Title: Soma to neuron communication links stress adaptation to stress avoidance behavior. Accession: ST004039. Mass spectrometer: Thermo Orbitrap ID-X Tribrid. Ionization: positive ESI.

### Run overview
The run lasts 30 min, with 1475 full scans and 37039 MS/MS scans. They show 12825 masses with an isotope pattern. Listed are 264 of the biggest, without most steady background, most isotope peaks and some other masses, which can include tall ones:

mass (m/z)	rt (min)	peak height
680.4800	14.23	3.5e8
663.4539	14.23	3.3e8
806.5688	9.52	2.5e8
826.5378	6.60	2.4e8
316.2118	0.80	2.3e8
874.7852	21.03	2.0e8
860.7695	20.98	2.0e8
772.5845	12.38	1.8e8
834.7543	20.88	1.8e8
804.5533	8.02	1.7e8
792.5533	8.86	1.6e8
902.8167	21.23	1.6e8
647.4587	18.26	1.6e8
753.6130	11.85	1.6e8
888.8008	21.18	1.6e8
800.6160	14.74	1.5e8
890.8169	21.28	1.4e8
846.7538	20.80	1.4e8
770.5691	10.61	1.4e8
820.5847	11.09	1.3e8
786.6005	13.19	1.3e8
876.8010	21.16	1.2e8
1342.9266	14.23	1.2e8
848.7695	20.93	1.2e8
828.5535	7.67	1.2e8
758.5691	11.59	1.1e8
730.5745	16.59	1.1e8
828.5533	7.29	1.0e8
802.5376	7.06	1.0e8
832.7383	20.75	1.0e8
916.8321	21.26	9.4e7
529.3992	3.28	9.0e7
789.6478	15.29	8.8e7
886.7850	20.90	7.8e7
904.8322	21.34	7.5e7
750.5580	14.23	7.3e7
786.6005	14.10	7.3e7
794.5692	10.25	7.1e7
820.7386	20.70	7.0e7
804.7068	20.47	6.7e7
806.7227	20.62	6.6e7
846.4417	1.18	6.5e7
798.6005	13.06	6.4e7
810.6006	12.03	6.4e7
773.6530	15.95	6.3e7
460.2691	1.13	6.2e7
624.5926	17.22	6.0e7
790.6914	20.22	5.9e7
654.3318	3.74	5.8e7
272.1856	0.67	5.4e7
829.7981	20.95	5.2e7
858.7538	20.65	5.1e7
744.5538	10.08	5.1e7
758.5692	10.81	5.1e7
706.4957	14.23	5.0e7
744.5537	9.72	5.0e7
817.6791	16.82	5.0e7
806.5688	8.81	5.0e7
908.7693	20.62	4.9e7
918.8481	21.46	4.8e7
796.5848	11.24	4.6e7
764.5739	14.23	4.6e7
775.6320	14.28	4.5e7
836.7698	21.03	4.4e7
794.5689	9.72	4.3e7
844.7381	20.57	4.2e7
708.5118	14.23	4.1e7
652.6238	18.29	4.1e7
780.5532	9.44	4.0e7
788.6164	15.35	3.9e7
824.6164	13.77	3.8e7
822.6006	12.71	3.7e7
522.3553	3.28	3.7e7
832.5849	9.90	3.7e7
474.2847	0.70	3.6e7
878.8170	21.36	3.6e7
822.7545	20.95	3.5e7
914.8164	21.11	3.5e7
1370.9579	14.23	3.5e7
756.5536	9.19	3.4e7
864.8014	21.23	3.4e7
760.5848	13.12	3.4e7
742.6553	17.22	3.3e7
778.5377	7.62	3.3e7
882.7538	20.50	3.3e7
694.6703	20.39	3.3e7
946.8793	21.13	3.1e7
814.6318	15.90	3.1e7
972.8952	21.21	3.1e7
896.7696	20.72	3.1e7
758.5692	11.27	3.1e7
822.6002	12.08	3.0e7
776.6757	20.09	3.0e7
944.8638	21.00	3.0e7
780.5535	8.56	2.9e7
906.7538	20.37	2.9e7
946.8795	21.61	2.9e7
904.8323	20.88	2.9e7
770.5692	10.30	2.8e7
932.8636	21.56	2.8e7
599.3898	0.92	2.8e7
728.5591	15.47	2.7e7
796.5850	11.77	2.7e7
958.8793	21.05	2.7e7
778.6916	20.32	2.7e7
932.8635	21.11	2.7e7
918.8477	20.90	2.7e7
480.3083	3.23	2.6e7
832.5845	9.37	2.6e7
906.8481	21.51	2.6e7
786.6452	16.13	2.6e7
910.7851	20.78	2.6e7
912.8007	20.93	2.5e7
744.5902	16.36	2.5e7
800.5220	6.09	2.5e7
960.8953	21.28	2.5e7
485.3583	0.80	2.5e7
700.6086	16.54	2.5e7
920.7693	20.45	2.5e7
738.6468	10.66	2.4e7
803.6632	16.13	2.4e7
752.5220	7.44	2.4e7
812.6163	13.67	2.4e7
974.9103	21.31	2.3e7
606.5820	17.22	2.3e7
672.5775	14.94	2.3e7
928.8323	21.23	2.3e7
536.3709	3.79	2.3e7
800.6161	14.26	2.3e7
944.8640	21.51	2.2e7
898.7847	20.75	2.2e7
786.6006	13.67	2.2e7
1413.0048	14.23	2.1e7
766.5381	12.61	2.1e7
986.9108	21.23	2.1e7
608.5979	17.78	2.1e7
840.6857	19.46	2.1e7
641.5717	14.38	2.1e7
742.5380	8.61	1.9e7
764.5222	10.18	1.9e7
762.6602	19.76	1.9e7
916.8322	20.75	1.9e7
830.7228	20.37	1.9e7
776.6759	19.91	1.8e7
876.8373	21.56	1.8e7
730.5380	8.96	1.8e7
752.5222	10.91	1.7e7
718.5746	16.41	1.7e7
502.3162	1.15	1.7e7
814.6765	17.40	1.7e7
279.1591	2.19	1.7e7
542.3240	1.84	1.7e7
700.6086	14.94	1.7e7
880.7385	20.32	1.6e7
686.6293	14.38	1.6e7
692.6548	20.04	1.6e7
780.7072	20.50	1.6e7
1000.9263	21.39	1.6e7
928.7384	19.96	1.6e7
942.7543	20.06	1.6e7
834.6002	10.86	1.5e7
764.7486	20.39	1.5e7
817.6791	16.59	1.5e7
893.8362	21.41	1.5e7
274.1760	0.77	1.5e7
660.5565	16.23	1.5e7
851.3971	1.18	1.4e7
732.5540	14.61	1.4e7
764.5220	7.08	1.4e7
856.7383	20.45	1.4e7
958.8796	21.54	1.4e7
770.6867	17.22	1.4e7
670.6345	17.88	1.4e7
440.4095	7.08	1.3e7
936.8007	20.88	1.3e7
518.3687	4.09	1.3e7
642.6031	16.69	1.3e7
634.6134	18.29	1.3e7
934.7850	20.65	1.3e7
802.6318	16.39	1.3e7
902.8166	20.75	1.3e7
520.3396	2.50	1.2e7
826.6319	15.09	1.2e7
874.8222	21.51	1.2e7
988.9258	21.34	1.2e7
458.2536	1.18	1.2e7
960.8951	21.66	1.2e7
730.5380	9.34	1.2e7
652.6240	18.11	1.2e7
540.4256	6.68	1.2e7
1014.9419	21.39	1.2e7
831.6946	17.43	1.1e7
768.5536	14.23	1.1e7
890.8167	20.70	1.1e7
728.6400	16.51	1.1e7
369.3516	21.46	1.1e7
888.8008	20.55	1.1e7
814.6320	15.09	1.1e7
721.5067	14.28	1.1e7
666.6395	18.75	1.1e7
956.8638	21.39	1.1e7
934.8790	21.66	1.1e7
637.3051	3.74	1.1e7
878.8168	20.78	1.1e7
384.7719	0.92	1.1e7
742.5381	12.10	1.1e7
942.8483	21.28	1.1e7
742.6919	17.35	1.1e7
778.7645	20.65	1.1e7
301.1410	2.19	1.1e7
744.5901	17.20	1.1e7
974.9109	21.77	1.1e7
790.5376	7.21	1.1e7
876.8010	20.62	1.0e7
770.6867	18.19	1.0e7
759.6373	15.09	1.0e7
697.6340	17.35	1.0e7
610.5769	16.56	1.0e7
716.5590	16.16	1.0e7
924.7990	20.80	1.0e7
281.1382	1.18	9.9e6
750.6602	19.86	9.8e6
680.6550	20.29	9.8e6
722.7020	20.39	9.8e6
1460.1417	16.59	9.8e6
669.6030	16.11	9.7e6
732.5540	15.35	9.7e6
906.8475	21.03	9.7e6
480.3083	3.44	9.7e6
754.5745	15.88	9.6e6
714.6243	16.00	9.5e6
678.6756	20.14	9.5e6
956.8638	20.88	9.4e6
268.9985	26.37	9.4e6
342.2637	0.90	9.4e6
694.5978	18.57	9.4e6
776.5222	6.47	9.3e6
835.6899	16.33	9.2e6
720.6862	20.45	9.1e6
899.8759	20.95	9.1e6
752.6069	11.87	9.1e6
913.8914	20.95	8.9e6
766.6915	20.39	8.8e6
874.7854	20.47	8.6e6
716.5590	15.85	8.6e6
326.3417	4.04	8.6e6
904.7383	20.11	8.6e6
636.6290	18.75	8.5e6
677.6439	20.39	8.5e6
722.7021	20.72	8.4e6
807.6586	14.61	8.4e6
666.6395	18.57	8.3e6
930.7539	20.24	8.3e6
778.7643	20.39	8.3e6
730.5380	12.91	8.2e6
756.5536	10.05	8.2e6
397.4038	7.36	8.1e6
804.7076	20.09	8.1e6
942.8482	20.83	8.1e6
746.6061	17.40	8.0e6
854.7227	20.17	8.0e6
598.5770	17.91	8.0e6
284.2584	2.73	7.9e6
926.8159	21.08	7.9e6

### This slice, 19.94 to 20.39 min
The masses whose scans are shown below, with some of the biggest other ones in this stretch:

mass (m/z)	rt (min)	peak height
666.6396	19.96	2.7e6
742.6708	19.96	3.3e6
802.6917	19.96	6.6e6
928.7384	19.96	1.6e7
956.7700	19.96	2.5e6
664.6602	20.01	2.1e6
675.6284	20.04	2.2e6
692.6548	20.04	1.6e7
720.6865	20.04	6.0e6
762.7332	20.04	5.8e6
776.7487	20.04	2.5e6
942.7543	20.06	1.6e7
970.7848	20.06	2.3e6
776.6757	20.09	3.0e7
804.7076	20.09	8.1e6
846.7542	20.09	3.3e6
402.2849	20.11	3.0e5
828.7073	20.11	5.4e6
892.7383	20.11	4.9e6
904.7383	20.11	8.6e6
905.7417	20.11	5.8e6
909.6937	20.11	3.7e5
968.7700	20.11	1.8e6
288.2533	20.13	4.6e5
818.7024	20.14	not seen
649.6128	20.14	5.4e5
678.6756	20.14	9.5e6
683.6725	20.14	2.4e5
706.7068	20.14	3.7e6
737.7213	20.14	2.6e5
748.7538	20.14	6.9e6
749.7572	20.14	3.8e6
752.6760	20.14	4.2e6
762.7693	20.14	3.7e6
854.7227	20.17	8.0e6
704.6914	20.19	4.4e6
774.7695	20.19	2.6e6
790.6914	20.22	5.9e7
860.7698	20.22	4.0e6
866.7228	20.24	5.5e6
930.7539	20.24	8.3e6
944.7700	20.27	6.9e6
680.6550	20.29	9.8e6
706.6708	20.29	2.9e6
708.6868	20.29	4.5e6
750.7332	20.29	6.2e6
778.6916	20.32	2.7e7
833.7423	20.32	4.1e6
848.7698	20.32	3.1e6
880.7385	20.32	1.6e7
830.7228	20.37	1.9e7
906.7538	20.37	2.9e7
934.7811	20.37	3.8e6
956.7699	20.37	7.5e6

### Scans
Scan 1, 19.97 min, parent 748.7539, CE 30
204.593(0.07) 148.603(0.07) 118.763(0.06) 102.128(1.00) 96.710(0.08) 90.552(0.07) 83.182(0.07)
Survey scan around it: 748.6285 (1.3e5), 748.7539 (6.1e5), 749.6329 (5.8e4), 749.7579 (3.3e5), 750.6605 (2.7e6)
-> Tentative composition C49H98NO3+. This scan alone may not settle the call. (p = 0.71).
Peak formulas, by exact mass: m/z 102.128 C6H16N+

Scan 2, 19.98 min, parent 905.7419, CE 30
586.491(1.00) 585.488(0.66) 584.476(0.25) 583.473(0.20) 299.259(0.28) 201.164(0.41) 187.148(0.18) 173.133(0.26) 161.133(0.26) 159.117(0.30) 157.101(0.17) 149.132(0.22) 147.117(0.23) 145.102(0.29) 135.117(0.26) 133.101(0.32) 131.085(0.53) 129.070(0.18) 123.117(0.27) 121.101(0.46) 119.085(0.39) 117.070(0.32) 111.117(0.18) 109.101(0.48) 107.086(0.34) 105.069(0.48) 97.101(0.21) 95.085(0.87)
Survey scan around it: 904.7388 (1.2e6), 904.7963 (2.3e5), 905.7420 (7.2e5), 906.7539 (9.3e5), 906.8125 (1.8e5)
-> Ion formula C58H98NO6+; adduct and structure open. (p = 0.98) Class: Glycerolipids. The selected precursor is its M+1 isotope peak.

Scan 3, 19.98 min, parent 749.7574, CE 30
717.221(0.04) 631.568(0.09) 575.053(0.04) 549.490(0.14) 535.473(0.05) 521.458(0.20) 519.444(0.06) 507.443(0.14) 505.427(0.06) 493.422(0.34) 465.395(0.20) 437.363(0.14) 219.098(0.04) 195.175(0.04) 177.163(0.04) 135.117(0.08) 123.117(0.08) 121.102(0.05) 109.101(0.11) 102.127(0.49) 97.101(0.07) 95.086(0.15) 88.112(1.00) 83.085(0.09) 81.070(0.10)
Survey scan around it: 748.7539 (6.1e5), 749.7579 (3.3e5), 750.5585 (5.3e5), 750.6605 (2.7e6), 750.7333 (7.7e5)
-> Tentative composition C49H98NO3+. The selected precursor is its M+1 isotope peak. (p = 0.71)

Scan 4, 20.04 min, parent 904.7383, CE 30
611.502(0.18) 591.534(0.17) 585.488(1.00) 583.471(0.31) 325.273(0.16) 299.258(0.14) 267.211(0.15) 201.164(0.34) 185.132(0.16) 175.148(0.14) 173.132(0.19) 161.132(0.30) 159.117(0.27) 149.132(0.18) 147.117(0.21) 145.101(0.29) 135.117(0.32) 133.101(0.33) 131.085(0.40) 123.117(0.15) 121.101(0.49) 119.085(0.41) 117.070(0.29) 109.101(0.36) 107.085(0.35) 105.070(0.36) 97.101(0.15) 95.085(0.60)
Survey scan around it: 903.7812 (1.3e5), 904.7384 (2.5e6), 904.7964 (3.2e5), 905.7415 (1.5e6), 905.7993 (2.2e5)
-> triacylglycerol; TG 55:9; C58H94O6; [M+NH4]+.
Peak formulas, by exact mass: m/z 95.085 C7H11+; m/z 97.101 C7H13+; m/z 105.070 C8H9+; m/z 107.085 C8H11+; m/z 109.101 C8H13+; m/z 117.070 C9H9+; m/z 119.085 C9H11+; m/z 121.101 C9H13+; m/z 123.117 C9H15+; m/z 131.085 C10H11+; m/z 133.101 C10H13+; m/z 135.117 C10H15+; m/z 145.101 C11H13+; m/z 147.117 C11H15+; m/z 149.132 C11H17+; m/z 159.117 C12H15+; m/z 161.132 C12H17+; m/z 173.132 C13H17+; m/z 175.148 C13H19+; m/z 185.132 C14H17+; m/z 201.164 C15H21+; m/z 267.211 C20H27+; m/z 299.258 C18H35O3+; m/z 325.273 C20H37O3+; m/z 583.471 C38H63O4+; m/z 585.488 C38H65O4+; m/z 591.534 C38H71O4+; m/z 611.502 C40H67O4+

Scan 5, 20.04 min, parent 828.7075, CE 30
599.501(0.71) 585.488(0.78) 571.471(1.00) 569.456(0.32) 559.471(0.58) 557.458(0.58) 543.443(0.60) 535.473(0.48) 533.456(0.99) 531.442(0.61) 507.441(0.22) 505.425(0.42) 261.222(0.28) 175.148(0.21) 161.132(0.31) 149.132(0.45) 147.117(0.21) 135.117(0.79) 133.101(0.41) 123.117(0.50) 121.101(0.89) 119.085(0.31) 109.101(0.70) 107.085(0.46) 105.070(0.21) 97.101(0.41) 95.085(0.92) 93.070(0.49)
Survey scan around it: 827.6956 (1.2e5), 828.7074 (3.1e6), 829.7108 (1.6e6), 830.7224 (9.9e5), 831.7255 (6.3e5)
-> Ion formula C52H94NO6+; adduct and structure open. (p = 1.00). Class: Glycerolipids.
Peak formulas, by exact mass: m/z 93.070 C7H9+; m/z 95.085 C7H11+; m/z 97.101 C7H13+; m/z 105.070 C8H9+; m/z 107.085 C8H11+; m/z 109.101 C8H13+; m/z 119.085 C9H11+; m/z 121.101 C9H13+; m/z 123.117 C9H15+; m/z 133.101 C10H13+; m/z 135.117 C10H15+; m/z 147.117 C11H15+; m/z 149.132 C11H17+; m/z 161.132 C12H17+; m/z 175.148 C13H19+; m/z 505.425 C32H57O4+; m/z 507.441 C32H59O4+; m/z 533.456 C34H61O4+; m/z 535.473 C37H61NO+•; m/z 559.471 C36H63O4+; m/z 569.456 C37H61O4+; m/z 571.471 C37H63O4+; m/z 585.488 C38H65O4+; m/z 599.501 C39H67O4+

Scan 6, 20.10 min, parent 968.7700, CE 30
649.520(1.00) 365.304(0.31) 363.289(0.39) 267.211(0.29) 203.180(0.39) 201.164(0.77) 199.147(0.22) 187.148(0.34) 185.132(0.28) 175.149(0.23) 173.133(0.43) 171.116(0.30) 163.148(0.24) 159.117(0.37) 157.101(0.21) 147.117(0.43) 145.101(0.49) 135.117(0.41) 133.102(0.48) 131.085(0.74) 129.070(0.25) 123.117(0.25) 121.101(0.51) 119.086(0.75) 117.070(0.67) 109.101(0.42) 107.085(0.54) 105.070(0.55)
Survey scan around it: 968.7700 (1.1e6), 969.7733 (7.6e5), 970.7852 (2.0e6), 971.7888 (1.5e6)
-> Ion formula C63H102NO6+; adduct and structure open. (p = 1.00). Class: Glycerolipids.
Peak formulas, by exact mass: m/z 105.070 C8H9+; m/z 107.085 C8H11+; m/z 109.101 C8H13+; m/z 117.070 C9H9+; m/z 119.086 C9H11+; m/z 121.101 C9H13+; m/z 123.117 C9H15+; m/z 129.070 C10H9+; m/z 131.085 C10H11+; m/z 133.102 C10H13+; m/z 135.117 C10H15+; m/z 145.101 C11H13+; m/z 147.117 C11H15+; m/z 157.101 C12H13+; m/z 159.117 C12H15+; m/z 163.148 C12H19+; m/z 171.116 C13H15+; m/z 173.133 C13H17+; m/z 175.149 C13H19+; m/z 185.132 C14H17+; m/z 187.148 C14H19+; m/z 199.147 C15H19+; m/z 201.164 C15H21+; m/z 203.180 C15H23+; m/z 267.211 C20H27+; m/z 363.289 C23H39O3+; m/z 365.304 C23H41O3+; m/z 649.520 C46H67NO+•

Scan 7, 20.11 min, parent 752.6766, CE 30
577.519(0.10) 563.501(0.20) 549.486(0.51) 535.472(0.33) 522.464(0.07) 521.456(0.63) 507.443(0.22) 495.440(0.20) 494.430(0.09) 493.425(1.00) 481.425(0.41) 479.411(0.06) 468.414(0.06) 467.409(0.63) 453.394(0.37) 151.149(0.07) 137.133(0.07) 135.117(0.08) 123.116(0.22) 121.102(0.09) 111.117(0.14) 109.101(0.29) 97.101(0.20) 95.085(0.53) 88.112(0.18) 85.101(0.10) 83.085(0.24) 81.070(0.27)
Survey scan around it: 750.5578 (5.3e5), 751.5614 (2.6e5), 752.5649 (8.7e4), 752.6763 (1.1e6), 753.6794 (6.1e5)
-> Ion formula C46H90NO6+; adduct and structure open. (p = 1.00). Class: Glycerolipids.
Peak formulas, by exact mass: m/z 81.070 C6H9+; m/z 83.085 C6H11+; m/z 85.101 C6H13+; m/z 95.085 C7H11+; m/z 97.101 C7H13+; m/z 109.101 C8H13+; m/z 111.117 C8H15+; m/z 121.102 C9H13+; m/z 123.116 C9H15+; m/z 135.117 C10H15+; m/z 137.133 C10H17+; m/z 151.149 C11H19+; m/z 453.394 C28H53O4+; m/z 467.409 C29H55O4+; m/z 481.425 C30H57O4+; m/z 493.425 C31H57O4+; m/z 495.440 C31H59O4+; m/z 521.456 C33H61O4+; m/z 535.472 C34H63O4+; m/z 549.486 C35H65O4+; m/z 563.501 C36H67O4+ (loss of C10H23NO2); m/z 577.519 C37H69O4+ (loss of C9H21NO2)

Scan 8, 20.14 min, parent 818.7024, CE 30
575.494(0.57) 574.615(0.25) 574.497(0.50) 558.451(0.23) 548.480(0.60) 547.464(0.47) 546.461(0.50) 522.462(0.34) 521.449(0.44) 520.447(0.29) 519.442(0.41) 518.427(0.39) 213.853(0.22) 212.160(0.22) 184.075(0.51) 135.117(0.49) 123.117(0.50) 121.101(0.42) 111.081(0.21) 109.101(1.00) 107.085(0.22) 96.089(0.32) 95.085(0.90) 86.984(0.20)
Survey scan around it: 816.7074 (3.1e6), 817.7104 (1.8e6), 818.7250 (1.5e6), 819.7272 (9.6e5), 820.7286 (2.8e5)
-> Low-mass fragments fit 123.117 C9H15+, 121.101 C9H13+, 109.101 C8H13+, 107.085 C8H11+, 95.085 C7H11+.

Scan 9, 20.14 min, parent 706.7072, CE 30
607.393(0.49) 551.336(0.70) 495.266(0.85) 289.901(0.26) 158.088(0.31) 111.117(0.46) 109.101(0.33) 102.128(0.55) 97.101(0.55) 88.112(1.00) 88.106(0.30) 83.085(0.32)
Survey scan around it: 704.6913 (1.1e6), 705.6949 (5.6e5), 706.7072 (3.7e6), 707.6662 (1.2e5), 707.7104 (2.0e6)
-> Tentative composition C46H92NO3+. This scan alone may not settle the call. (p = 0.79).
Peak formulas, by exact mass: m/z 83.085 C6H11+; m/z 97.101 C7H13+; m/z 109.101 C8H13+; m/z 111.117 C8H15+

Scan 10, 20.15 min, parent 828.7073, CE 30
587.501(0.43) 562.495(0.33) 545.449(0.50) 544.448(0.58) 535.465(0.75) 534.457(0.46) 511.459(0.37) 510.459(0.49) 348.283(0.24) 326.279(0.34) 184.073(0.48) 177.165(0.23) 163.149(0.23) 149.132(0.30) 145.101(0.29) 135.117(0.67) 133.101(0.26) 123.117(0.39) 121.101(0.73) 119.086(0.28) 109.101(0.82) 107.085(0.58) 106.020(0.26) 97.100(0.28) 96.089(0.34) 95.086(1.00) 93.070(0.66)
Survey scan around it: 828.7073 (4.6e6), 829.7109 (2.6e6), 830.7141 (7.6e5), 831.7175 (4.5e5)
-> Low-mass fragments fit 149.132 C11H17+, 145.101 C11H13+, 135.117 C10H15+, 133.101 C10H13+, 123.117 C9H15+, 109.101 C8H13+, 107.085 C8H11+, 95.086 C7H11+, 93.070 C7H9+.

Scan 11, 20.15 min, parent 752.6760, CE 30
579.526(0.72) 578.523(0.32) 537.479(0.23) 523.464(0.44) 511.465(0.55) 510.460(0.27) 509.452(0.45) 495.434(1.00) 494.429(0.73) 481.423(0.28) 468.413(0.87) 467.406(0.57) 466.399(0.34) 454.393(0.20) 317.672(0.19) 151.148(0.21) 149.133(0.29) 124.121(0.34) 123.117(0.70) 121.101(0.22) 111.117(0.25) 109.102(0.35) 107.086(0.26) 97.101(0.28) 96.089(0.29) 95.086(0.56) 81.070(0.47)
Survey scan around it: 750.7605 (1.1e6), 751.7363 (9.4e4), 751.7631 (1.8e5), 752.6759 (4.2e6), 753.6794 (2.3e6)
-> Ion formula C46H90NO6+; adduct and structure open.

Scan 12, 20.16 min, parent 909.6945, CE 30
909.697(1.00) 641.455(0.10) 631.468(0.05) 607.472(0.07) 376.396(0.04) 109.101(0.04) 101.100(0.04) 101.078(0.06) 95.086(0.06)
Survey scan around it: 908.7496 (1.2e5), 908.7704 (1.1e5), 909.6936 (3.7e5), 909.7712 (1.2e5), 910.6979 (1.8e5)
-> Appears at about the same time as scan 4, and together they fit one molecule, C58H94O6, as [M+NH4]+ there and [M+Na]+ here. The ion is then C58H94NaO6+.
Peak formulas, by exact mass: m/z 95.086 C7H11+; m/z 109.101 C8H13+; m/z 607.472 C40H63O4+; m/z 631.468 C40H64NaO4+; m/z 909.697 precursor

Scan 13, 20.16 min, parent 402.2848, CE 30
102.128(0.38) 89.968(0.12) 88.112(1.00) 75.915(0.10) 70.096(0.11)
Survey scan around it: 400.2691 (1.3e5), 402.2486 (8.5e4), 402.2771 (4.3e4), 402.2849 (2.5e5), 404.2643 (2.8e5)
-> Tentative composition C21H40NO6+. (p = 0.63).
Peak formulas, by exact mass: m/z 88.112 C5H14N+; m/z 102.128 C6H16N+

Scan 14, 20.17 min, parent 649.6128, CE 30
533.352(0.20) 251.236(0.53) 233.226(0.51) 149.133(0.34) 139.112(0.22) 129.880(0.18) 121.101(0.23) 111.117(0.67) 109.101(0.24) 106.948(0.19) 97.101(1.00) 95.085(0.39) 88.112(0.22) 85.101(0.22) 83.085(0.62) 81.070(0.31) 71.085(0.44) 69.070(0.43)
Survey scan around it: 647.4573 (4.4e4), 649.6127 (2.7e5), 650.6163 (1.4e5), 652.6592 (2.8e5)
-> Tentative composition C42H81O4+. (p = 0.57).
Peak formulas, by exact mass: m/z 69.070 C5H9+; m/z 71.085 C5H11+; m/z 81.070 C6H9+; m/z 83.085 C6H11+; m/z 85.101 C6H13+; m/z 95.085 C7H11+; m/z 97.101 C7H13+; m/z 109.101 C8H13+; m/z 111.117 C8H15+; m/z 121.101 C9H13+; m/z 139.112 C9H15O+; m/z 149.133 C11H17+; m/z 233.226 C17H29+; m/z 251.236 C17H31O+

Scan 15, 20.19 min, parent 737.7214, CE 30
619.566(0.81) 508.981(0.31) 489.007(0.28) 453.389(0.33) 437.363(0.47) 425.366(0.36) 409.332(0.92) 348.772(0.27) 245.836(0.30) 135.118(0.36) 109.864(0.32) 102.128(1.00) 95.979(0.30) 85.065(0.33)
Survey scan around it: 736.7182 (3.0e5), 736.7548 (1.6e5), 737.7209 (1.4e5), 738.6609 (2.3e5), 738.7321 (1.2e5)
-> Tentative composition C47H94NO4+. The selected precursor is its M+1 isotope peak.

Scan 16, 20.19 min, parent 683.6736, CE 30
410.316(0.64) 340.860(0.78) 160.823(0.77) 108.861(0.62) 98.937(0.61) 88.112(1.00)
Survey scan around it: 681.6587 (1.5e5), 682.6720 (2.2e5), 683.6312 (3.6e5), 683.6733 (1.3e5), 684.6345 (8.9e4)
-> Likely inorganic or metal-containing ion. (p = 0.65) The spectrum may be mixed.

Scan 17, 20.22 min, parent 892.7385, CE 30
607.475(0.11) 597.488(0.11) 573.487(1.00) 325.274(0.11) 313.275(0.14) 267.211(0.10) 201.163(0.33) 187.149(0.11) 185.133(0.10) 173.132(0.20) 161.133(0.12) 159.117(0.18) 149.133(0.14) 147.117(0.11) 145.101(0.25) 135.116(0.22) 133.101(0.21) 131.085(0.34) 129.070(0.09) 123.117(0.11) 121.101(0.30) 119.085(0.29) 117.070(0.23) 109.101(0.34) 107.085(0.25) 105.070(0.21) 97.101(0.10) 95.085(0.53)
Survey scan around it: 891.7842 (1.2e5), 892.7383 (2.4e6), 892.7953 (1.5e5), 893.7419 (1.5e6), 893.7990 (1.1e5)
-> Tentative composition C57H98NO6+.
Peak formulas, by exact mass: m/z 95.085 C7H11+; m/z 97.101 C7H13+; m/z 105.070 C8H9+; m/z 107.085 C8H11+; m/z 109.101 C8H13+; m/z 117.070 C9H9+; m/z 119.085 C9H11+; m/z 121.101 C9H13+; m/z 123.117 C9H15+; m/z 129.070 C10H9+; m/z 131.085 C10H11+; m/z 133.101 C10H13+; m/z 135.116 C10H15+; m/z 145.101 C11H13+; m/z 147.117 C11H15+; m/z 149.133 C11H17+; m/z 159.117 C12H15+; m/z 161.133 C12H17+; m/z 173.132 C13H17+; m/z 185.133 C14H17+; m/z 187.149 C14H19+; m/z 201.163 C15H21+; m/z 267.211 C20H27+; m/z 573.487 C37H65O4+; m/z 597.488 C39H65O4+

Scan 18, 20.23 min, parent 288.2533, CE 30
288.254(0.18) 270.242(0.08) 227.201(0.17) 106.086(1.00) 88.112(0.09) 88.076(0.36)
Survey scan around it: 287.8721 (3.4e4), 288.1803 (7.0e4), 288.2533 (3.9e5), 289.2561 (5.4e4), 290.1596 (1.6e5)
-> Lauryl diethanolamide, CCCCCCCCCCCC(=O)N(CCO)CCO or a close isomer (C16H33NO3, [M+H]+). (p = 0.99). Class: Fatty Acyls.
Peak formulas, by exact mass: m/z 88.076 C4H10NO+; m/z 88.112 C5H14N+; m/z 106.086 C4H12NO2+ (loss of C12H22O); m/z 227.201 C14H27O2+ (loss of C2H7NO); m/z 270.242 C16H32NO2+ (loss of H2O); m/z 288.254 precursor
Chance of each structure for C16H33NO3 [M+H]+: Lauryl diethanolamide, CCCCCCCCCCCC(=O)N(CCO)CCO, p=0.16; none of these, p=0.84

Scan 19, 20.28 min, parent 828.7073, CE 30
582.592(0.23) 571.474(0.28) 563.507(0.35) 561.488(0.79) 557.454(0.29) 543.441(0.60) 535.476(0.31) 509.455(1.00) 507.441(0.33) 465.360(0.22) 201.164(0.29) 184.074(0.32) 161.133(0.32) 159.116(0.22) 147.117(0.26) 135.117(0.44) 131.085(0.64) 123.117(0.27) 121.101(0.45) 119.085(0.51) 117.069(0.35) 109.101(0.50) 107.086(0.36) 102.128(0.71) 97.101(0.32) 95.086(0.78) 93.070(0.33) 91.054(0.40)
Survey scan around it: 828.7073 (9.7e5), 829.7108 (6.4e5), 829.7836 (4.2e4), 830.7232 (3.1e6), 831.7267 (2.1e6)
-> Low-mass fragments fit 161.133 C12H17+, 159.116 C12H15+, 147.117 C11H15+, 131.085 C10H11+, 121.101 C9H13+, 119.085 C9H11+, 117.069 C9H9+, 109.101 C8H13+, 107.086 C8H11+, 102.128 C6H16N+, 97.101 C7H13+, 95.086 C7H11+, 93.070 C7H9+, 91.054 C7H7+. Commonly read as 91.054 (benzyl or tropylium), though other structures fit.

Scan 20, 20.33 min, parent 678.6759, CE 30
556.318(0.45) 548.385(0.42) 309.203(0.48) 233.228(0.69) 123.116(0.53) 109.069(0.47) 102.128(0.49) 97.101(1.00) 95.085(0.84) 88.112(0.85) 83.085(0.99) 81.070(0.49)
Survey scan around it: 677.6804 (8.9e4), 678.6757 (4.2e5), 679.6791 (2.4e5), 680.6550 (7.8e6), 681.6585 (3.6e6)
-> Tentative composition C44H88NO3+. (p = 0.68).
Peak formulas, by exact mass: m/z 81.070 C6H9+; m/z 83.085 C6H11+; m/z 95.085 C7H11+; m/z 97.101 C7H13+; m/z 123.116 C9H15+

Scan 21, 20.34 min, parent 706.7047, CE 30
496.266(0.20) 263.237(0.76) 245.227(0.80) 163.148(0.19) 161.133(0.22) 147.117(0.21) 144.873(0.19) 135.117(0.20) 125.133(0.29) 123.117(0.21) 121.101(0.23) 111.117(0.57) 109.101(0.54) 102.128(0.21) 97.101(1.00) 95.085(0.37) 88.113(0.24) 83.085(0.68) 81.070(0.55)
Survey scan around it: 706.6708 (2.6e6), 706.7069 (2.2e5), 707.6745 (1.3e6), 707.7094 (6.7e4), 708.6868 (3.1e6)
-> Tentative composition C46H92NO3+. This scan alone may not settle the call. (p = 0.77) The spectrum may be mixed.
Peak formulas, by exact mass: m/z 81.070 C6H9+; m/z 83.085 C6H11+; m/z 95.085 C7H11+; m/z 97.101 C7H13+; m/z 109.101 C8H13+; m/z 111.117 C8H15+; m/z 121.101 C9H13+; m/z 123.117 C9H15+; m/z 125.133 C9H17+; m/z 135.117 C10H15+; m/z 147.117 C11H15+; m/z 161.133 C12H17+; m/z 163.148 C12H19+; m/z 245.227 C18H29+; m/z 263.237 C18H31O+

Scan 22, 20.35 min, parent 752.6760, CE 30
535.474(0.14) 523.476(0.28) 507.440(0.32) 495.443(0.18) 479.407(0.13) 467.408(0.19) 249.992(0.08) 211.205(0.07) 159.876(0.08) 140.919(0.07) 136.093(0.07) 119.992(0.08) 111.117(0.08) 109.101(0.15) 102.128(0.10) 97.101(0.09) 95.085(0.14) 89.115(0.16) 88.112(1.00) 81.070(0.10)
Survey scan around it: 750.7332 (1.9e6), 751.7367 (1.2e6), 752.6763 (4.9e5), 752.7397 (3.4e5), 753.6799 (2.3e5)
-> Ion formula C46H90NO6+; adduct and structure open. (p = 1.00). Class: Glycerolipids.
Peak formulas, by exact mass: m/z 81.070 C6H9+; m/z 95.085 C7H11+; m/z 97.101 C7H13+; m/z 109.101 C8H13+; m/z 111.117 C8H15+; m/z 211.205 C14H27O+; m/z 467.408 C29H55O4+; m/z 507.440 C32H59O4+

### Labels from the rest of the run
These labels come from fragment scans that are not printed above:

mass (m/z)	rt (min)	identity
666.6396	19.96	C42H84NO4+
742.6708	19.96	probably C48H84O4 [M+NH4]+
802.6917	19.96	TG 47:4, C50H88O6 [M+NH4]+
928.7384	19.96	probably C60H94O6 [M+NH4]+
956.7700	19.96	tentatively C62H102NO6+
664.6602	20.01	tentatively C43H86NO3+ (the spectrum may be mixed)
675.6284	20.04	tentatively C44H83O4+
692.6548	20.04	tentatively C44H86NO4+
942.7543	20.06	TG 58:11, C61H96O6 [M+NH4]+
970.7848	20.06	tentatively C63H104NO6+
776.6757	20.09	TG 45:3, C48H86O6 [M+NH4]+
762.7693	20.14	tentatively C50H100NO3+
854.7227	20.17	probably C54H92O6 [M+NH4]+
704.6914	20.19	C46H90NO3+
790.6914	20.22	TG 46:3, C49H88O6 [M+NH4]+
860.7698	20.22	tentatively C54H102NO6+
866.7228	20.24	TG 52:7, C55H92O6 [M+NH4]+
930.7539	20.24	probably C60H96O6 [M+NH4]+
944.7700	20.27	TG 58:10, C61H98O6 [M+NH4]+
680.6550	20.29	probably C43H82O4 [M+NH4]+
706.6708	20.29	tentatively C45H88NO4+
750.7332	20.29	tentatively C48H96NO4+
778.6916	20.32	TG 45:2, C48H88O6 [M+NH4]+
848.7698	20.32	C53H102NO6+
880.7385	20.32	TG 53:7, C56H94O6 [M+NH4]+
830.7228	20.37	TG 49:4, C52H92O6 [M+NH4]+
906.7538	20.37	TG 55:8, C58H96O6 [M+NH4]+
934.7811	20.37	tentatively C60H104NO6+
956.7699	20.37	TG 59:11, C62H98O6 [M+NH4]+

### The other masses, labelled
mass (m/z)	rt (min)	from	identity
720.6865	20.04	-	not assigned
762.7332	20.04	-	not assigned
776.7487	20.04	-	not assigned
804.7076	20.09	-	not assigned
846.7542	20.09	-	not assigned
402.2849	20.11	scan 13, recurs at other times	tentatively C21H40NO6+ (perhaps background, or a peak's tail)
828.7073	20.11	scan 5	C52H94NO6+
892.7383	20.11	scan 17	tentatively C57H98NO6+
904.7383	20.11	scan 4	TG 55:9, C58H94O6 [M+NH4]+
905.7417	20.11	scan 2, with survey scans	probably an isotope peak of 904.7383
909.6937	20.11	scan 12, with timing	probably [M+Na]+ of the molecule that gives 904.7383 (TG 55:9)
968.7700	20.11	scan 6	C63H102NO6+
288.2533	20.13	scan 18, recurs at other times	Lauryl diethanolamide or an isomer, C16H33NO3 [M+H]+, usually a lab contaminant (perhaps background, or a peak's tail)
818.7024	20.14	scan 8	not assigned
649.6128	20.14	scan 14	tentatively C42H81O4+
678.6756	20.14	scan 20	tentatively C44H88NO3+
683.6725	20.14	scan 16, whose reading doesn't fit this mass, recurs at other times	not assigned (perhaps background, or a peak's tail)
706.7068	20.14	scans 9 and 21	tentatively C46H92NO3+
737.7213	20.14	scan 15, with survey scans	probably an isotope peak of 736.7177
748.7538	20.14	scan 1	tentatively C49H98NO3+
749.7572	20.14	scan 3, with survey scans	probably an isotope peak of 748.7538
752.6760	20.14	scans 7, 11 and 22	C46H90NO6+
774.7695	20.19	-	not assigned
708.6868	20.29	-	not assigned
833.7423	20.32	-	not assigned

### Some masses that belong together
- At 20.11 min, 2 masses probably come from one molecule, TG 55:9 (C58H94O6): 904.7383 [M+NH4]+ and 909.6937 [M+Na]+.